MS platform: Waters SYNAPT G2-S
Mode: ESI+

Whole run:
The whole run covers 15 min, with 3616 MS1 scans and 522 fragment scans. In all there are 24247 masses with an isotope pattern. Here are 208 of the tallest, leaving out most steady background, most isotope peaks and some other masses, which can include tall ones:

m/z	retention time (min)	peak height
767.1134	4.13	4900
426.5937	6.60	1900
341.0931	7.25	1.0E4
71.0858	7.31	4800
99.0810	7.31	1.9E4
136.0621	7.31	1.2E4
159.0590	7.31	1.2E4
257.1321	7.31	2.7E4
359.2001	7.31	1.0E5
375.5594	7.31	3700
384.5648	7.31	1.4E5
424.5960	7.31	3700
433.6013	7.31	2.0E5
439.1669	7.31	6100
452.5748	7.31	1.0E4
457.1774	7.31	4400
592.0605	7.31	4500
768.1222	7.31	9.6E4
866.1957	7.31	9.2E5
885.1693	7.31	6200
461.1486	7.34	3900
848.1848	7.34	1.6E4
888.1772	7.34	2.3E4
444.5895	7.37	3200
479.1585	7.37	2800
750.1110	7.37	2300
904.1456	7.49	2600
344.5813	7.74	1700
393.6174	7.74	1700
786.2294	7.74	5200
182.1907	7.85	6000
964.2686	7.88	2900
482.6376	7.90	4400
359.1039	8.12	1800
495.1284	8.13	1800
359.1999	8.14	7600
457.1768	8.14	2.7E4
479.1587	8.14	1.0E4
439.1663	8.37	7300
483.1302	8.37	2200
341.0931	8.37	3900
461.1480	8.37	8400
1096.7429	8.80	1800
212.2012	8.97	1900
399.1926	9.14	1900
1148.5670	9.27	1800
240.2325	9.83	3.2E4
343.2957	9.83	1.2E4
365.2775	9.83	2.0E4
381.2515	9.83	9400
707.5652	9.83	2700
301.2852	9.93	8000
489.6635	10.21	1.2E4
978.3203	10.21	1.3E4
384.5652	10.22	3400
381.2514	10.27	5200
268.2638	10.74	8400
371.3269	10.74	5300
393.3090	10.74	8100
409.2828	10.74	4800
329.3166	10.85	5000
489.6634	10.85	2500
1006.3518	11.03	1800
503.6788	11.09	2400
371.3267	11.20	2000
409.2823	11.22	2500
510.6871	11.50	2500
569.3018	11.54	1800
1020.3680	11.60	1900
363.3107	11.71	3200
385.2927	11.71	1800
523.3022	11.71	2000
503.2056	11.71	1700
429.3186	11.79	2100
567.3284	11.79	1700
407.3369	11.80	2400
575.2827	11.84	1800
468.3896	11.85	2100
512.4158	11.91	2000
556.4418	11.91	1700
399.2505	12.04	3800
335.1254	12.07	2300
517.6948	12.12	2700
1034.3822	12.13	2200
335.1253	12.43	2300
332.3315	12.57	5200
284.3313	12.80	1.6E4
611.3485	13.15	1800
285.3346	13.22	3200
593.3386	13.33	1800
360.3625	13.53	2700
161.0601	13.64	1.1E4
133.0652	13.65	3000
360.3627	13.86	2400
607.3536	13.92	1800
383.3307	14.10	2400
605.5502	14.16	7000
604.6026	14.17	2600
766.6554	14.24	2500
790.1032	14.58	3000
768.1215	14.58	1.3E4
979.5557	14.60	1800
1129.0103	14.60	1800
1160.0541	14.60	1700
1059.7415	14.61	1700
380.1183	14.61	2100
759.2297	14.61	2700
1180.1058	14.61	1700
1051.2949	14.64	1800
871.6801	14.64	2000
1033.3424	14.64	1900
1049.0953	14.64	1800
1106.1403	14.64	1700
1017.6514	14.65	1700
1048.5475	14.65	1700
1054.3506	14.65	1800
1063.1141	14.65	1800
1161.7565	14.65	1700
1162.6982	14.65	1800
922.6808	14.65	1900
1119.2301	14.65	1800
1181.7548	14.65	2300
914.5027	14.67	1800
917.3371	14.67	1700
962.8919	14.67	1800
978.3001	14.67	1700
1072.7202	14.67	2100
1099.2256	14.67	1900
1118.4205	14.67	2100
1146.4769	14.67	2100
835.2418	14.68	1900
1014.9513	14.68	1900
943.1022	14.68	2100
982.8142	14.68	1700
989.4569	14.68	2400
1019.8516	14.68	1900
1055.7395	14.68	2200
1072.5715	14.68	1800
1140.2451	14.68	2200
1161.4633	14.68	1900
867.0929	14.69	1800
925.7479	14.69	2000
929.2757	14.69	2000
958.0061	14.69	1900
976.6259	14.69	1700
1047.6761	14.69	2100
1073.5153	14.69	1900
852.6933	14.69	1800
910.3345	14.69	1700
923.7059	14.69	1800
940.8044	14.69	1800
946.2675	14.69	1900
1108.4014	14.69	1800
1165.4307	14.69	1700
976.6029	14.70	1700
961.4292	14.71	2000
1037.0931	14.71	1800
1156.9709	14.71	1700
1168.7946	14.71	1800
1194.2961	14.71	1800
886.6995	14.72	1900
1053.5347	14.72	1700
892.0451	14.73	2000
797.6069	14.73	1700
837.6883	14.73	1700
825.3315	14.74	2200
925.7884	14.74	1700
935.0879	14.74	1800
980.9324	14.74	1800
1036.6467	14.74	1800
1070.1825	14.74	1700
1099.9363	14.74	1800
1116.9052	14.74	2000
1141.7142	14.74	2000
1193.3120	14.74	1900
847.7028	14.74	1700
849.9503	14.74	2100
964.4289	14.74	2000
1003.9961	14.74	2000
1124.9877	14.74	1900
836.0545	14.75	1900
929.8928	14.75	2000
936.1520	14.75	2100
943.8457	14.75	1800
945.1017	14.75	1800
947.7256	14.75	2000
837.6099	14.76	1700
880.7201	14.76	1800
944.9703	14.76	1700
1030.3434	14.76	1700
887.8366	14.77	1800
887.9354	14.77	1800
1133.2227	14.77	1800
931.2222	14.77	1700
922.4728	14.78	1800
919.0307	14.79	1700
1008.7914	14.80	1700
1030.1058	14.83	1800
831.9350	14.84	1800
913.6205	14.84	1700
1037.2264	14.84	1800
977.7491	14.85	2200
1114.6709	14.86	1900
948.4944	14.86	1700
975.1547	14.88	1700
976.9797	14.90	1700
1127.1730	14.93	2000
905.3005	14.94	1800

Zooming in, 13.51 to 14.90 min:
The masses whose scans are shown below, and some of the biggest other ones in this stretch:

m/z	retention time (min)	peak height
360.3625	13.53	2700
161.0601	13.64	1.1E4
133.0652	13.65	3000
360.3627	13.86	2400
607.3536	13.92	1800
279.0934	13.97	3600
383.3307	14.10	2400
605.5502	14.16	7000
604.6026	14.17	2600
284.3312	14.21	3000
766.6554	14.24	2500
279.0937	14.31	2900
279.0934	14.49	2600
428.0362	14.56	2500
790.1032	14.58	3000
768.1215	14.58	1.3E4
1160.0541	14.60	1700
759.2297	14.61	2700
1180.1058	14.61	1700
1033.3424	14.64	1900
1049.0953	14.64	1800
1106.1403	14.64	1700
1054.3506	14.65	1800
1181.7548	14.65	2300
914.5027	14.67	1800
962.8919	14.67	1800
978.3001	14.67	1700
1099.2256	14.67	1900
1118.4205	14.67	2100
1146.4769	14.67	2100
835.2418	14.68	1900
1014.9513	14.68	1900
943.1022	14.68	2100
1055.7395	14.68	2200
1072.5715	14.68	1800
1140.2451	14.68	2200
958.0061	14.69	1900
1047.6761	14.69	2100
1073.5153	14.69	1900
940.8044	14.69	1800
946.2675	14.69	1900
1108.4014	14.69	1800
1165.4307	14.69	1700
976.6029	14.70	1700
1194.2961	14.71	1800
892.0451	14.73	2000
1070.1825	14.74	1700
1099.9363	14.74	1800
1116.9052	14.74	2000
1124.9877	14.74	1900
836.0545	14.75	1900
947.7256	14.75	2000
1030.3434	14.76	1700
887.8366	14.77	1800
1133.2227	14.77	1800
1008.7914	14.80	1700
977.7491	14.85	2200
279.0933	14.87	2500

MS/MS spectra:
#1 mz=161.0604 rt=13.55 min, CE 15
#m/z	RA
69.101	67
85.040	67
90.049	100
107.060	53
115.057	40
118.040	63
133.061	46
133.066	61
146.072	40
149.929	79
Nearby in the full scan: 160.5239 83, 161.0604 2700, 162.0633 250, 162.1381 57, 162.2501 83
Composition C10H9O2+; not identified further. This scan alone may not settle the call. Some main peaks are unassigned, so the spectrum may be mixed.

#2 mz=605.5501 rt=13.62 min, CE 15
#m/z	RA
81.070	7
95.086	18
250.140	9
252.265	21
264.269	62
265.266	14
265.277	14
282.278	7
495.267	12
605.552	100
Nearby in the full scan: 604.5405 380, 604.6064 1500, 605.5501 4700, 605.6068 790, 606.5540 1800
No formula scored well. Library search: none.

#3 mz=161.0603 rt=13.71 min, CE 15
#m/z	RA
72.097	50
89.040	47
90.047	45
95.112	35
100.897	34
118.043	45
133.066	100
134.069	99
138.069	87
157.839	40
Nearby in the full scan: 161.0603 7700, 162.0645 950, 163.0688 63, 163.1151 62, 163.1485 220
Composition C10H9O2+; not identified further. This scan alone may not settle the call. Some main peaks are unassigned, so the spectrum may be mixed.

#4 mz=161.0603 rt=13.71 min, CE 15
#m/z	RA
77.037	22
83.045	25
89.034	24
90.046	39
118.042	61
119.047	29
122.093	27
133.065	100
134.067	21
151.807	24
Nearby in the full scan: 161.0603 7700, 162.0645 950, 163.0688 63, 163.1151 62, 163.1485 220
Tentative composition C10H9O2+. Estimated probability 0.86.
Annotated peaks: m/z 77.037 C6H5+ (loss of C4H4O2); m/z 133.065 C9H9O+ (loss of CO)

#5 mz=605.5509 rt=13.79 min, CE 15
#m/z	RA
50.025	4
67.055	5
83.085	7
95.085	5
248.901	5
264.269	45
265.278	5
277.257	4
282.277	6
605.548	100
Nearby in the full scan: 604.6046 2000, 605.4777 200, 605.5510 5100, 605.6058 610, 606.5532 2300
No formula scored well. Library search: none.

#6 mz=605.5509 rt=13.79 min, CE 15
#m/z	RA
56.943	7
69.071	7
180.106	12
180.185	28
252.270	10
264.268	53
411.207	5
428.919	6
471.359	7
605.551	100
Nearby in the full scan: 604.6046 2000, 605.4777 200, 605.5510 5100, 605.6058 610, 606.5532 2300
No formula scored well. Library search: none.

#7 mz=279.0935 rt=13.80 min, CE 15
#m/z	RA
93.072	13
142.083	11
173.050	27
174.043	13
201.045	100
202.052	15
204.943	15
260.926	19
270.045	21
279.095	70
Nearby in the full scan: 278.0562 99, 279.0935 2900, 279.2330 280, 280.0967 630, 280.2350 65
Tentatively Triphenylphosphine oxide, O=P(c1ccccc1)(c1ccccc1)c1ccccc1 (C18H15OP, [M+H]+). Estimated probability 0.58. Class: Benzene and substituted derivatives.
Annotated peaks: m/z 201.045 C12H10OP+ (loss of C6H6); m/z 279.095 C18H16OP+ (precursor)
Candidates for C18H15OP [M+H]+, with the chance of each: 58% Triphenylphosphine oxide, O=P(c1ccccc1)(c1ccccc1)c1ccccc1; 4% 2-diphenylphosphanylphenol, Oc1ccccc1P(c1ccccc1)c1ccccc1; 38% something else

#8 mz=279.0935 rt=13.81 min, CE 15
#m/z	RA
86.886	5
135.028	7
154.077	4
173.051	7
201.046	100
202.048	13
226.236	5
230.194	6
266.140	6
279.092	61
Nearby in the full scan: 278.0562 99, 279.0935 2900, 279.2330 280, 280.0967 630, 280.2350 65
Ion C18H16OP+, likely [M+H]+ of C18H15OP; structure open. Estimated probability 0.93. Class: Benzene and substituted derivatives. This scan alone may not settle the call.
Annotated peaks: m/z 201.046 C12H10OP+ (loss of C6H6); m/z 279.092 C18H16OP+ (precursor)
Candidates for C18H15OP [M+H]+, with the chance of each: 10% Triphenylphosphine oxide, O=P(c1ccccc1)(c1ccccc1)c1ccccc1; 90% something else

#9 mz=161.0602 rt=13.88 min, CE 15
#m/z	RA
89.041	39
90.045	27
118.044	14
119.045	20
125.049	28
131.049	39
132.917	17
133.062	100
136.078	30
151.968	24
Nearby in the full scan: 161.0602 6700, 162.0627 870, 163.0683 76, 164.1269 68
Tentative composition C10H9O2+. Some main peaks are unassigned, so the spectrum may be mixed.

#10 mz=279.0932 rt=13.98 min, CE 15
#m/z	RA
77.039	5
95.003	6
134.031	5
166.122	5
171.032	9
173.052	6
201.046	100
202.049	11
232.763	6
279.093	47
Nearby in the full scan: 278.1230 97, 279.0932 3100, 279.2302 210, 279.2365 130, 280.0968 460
Ion C18H16OP+, likely [M+H]+ of C18H15OP; structure open. Estimated probability 0.93. Class: Benzene and substituted derivatives. This scan alone may not settle the call.
Annotated peaks: m/z 201.046 C12H10OP+ (loss of C6H6); m/z 279.093 C18H16OP+ (precursor)
Candidates for C18H15OP [M+H]+, with the chance of each: 10% Triphenylphosphine oxide, O=P(c1ccccc1)(c1ccccc1)c1ccccc1; 90% something else

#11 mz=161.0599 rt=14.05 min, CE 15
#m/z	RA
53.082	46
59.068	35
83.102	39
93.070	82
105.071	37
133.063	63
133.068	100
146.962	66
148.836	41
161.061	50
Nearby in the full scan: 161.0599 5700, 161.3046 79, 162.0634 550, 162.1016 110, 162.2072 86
Composition C10H9O2+; not identified further. This scan alone may not settle the call. Some main peaks are unassigned, so the spectrum may be mixed.

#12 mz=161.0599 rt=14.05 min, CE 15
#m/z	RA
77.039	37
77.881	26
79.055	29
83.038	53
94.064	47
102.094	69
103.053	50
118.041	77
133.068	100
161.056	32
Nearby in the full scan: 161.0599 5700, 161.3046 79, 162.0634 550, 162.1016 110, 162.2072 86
Ion C10H9O2+, likely [M+H]+ of C10H8O2; structure open.

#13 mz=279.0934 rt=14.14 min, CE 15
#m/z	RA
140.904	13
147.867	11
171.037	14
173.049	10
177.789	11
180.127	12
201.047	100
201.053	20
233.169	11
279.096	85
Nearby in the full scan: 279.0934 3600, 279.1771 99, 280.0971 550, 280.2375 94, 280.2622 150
Tentatively Triphenylphosphine oxide, O=P(c1ccccc1)(c1ccccc1)c1ccccc1 (C18H15OP, [M+H]+). Estimated probability 0.58. Class: Benzene and substituted derivatives.
Annotated peaks: m/z 201.047 C12H10OP+ (loss of C6H6)
Candidates for C18H15OP [M+H]+, with the chance of each: 58% Triphenylphosphine oxide, O=P(c1ccccc1)(c1ccccc1)c1ccccc1; 3% 2-diphenylphosphanylphenol, Oc1ccccc1P(c1ccccc1)c1ccccc1; 39% something else

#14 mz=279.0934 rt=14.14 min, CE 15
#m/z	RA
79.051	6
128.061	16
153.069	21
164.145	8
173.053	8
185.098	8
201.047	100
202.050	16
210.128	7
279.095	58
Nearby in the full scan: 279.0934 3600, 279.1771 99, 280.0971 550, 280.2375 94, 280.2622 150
[M+H]+ of C18H15OP, probably Triphenylphosphine oxide, O=P(c1ccccc1)(c1ccccc1)c1ccccc1. Estimated probability 0.83. Class: Benzene and substituted derivatives.
Annotated peaks: m/z 201.047 C12H10OP+ (*P(=O)(c1ccccc1)c1ccccc1); m/z 279.095 C18H16OP+ (precursor)
Candidates for C18H15OP [M+H]+, with the chance of each: 83% Triphenylphosphine oxide, O=P(c1ccccc1)(c1ccccc1)c1ccccc1; 17% something else

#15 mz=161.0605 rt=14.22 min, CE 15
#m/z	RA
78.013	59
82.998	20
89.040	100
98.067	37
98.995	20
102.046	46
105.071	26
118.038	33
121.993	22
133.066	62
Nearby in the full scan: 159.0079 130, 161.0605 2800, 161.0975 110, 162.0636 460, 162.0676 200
Composition C10H9O2+; not identified further. This scan alone may not settle the call. Some main peaks are unassigned, so the spectrum may be mixed.

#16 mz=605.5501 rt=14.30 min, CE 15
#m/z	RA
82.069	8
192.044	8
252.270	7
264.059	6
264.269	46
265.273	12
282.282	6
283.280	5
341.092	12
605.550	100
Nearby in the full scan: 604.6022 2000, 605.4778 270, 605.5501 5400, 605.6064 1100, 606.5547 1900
No formula scored well. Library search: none.

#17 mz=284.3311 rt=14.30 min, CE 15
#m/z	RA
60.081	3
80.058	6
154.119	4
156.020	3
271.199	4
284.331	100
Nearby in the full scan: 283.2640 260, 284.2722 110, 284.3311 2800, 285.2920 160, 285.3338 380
Tentative composition C19H42N+.

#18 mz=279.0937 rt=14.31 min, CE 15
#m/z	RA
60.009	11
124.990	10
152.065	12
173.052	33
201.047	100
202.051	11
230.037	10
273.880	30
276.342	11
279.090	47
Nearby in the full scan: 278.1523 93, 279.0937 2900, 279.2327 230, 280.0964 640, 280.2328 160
Tentatively Triphenylphosphine oxide, O=P(c1ccccc1)(c1ccccc1)c1ccccc1 (C18H15OP, [M+H]+). Estimated probability 0.58. Class: Benzene and substituted derivatives.
Annotated peaks: m/z 201.047 C12H10OP+ (loss of C6H6); m/z 279.090 C18H16OP+ (precursor)
Candidates for C18H15OP [M+H]+, with the chance of each: 58% Triphenylphosphine oxide, O=P(c1ccccc1)(c1ccccc1)c1ccccc1; 42% something else

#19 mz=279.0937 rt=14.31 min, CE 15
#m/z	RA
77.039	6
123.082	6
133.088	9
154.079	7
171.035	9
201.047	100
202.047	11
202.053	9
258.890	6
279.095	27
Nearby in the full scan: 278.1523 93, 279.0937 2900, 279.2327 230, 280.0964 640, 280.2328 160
Tentatively Triphenylphosphine oxide, O=P(c1ccccc1)(c1ccccc1)c1ccccc1 (C18H15OP, [M+H]+). Estimated probability 0.68. Class: Benzene and substituted derivatives.
Annotated peaks: m/z 201.047 C12H10OP+ (loss of C6H6); m/z 279.095 C18H16OP+ (precursor)
Candidates for C18H15OP [M+H]+, with the chance of each: 68% Triphenylphosphine oxide, O=P(c1ccccc1)(c1ccccc1)c1ccccc1; 32% something else

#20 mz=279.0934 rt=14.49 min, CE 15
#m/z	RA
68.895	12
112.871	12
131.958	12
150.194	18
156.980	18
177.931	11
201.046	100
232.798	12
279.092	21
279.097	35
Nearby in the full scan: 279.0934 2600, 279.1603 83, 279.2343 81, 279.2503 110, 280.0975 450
Tentatively Triphenylphosphine oxide, O=P(c1ccccc1)(c1ccccc1)c1ccccc1 (C18H15OP, [M+H]+). Some main peaks are unassigned, so the spectrum may be mixed.

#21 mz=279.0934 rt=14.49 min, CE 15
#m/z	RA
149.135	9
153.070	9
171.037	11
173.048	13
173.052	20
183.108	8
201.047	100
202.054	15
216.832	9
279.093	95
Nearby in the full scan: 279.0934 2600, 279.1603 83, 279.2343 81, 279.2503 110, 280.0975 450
Tentatively Triphenylphosphine oxide, O=P(c1ccccc1)(c1ccccc1)c1ccccc1 (C18H15OP, [M+H]+). Estimated probability 0.58. Class: Benzene and substituted derivatives.
Annotated peaks: m/z 201.047 C12H10OP+ (loss of C6H6); m/z 279.093 C18H16OP+ (precursor)
Candidates for C18H15OP [M+H]+, with the chance of each: 58% Triphenylphosphine oxide, O=P(c1ccccc1)(c1ccccc1)c1ccccc1; 42% something else

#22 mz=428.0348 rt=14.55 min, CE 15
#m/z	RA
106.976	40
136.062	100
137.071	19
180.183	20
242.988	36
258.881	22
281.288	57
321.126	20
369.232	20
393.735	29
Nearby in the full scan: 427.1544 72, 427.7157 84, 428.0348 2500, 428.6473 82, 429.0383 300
Tentative composition C10H16N5O10P2+. This scan alone may not settle the call.

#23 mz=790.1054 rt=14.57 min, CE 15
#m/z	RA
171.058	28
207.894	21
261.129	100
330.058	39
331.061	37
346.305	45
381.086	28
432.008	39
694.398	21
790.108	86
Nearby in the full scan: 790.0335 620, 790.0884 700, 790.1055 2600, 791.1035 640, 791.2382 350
Tentatively Coenzyme a, CC(C)(COP(=O)(O)OP(=O)(O)OCC1OC(n2cnc3c(N)ncnc32)C(O)C1OP(=O)(O)O)C(O)C(=O)NCCC(=O)NCCS (C21H36N7O16P3S, [M+Na]+). Estimated probability 0.58. The spectrum may be mixed.
Candidates for C21H36N7O16P3S [M+Na]+, with the chance of each: 58% Coenzyme a, CC(C)(COP(=O)(O)OP(=O)(O)OCC1OC(n2cnc3c(N)ncnc32)C(O)C1OP(=O)(O)O)C(O)C(=O)NCCC(=O)NCCS; 42% something else

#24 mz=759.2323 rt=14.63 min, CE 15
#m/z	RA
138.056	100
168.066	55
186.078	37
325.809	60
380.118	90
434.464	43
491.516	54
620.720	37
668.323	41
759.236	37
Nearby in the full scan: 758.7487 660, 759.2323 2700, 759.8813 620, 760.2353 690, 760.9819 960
Tentative composition C28H43N2O22+. Another ion of the same compound would help confirm this. Estimated probability 0.58. The spectrum may be mixed.
Annotated peaks: m/z 138.056 C7H8NO2+; m/z 168.066 C8H10NO3+; m/z 380.118 C14H22NO11+

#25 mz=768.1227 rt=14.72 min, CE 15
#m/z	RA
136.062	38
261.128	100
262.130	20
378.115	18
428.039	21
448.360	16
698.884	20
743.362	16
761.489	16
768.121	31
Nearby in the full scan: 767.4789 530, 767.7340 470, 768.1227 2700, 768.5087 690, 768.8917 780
Elutes with scan 23, and the two masses fit one molecule, C21H36N7O16P3S, as [M+Na]+ there and [M+H]+ here. Tentatively Coenzyme a, CC(C)(COP(=O)(O)OP(=O)(O)OCC1OC(n2cnc3c(N)ncnc32)C(O)C1OP(=O)(O)O)C(O)C(=O)NCCC(=O)NCCS (C21H36N7O16P3S, [M+H]+). The spectrum may be mixed.

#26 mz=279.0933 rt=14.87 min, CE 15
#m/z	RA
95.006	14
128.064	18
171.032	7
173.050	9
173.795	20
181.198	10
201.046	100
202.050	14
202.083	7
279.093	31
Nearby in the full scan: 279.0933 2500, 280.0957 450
[M+H]+ of C18H15OP, probably Triphenylphosphine oxide, O=P(c1ccccc1)(c1ccccc1)c1ccccc1. Estimated probability 0.84. Class: Benzene and substituted derivatives.
Annotated peaks: m/z 201.046 C12H10OP+ (*P(=O)(c1ccccc1)c1ccccc1); m/z 279.093 C18H16OP+ (precursor)
Candidates for C18H15OP [M+H]+, with the chance of each: 84% Triphenylphosphine oxide, O=P(c1ccccc1)(c1ccccc1)c1ccccc1; 16% something else

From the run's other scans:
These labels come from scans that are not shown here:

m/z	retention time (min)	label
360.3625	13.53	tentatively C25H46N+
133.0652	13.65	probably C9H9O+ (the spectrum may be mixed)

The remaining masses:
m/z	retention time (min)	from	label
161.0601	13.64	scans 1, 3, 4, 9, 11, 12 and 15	probably C10H8O2 [M+H]+
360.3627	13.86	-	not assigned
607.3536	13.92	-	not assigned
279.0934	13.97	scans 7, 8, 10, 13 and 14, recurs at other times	likely Triphenylphosphine oxide, C18H15OP [M+H]+, usually a lab contaminant (perhaps background, or a peak's tail)
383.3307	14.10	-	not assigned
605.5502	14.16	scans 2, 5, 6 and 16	not assigned
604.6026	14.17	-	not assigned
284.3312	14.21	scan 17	tentatively C19H42N+
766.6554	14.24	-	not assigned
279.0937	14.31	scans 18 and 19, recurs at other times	tentatively Triphenylphosphine oxide, C18H15OP [M+H]+, usually a lab contaminant (perhaps background, or a peak's tail)
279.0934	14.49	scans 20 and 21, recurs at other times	tentatively Triphenylphosphine oxide, C18H15OP [M+H]+ (the spectrum may be mixed), usually a lab contaminant (perhaps background, or a peak's tail)
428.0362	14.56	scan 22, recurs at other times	tentatively C10H16N5O10P2+ (perhaps background, or a peak's tail)
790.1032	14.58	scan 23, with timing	probably [M+Na]+ of the molecule that gives 768.1215 (tentatively Coenzyme a)
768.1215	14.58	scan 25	tentatively Coenzyme a, C21H36N7O16P3S [M+H]+ (the spectrum may be mixed)
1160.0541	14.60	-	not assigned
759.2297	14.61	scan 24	tentatively C28H43N2O22+ (the spectrum may be mixed)
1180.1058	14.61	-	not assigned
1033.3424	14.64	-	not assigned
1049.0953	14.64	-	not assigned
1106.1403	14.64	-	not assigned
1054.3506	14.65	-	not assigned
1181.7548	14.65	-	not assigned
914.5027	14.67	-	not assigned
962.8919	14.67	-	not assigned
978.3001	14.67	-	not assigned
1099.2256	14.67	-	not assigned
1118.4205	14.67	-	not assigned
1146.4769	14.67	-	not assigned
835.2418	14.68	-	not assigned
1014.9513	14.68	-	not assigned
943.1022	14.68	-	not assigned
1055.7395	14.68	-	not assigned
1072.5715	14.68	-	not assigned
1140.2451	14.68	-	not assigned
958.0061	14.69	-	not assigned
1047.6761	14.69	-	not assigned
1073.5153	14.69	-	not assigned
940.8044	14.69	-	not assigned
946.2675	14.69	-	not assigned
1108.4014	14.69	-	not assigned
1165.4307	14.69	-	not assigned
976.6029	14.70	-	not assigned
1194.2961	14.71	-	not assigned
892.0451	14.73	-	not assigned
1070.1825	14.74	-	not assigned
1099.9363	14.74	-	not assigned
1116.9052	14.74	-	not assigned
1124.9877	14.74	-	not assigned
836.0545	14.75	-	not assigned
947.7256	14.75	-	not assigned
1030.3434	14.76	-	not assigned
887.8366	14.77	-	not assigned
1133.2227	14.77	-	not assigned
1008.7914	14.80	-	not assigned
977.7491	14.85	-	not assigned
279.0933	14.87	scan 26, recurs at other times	likely Triphenylphosphine oxide, C18H15OP [M+H]+, usually a lab contaminant (perhaps background, or a peak's tail)

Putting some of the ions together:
- At 14.58 min, 2 masses probably come from one molecule, tentatively Coenzyme a (C21H36N7O16P3S): 768.1215 [M+H]+ and 790.1032 [M+Na]+.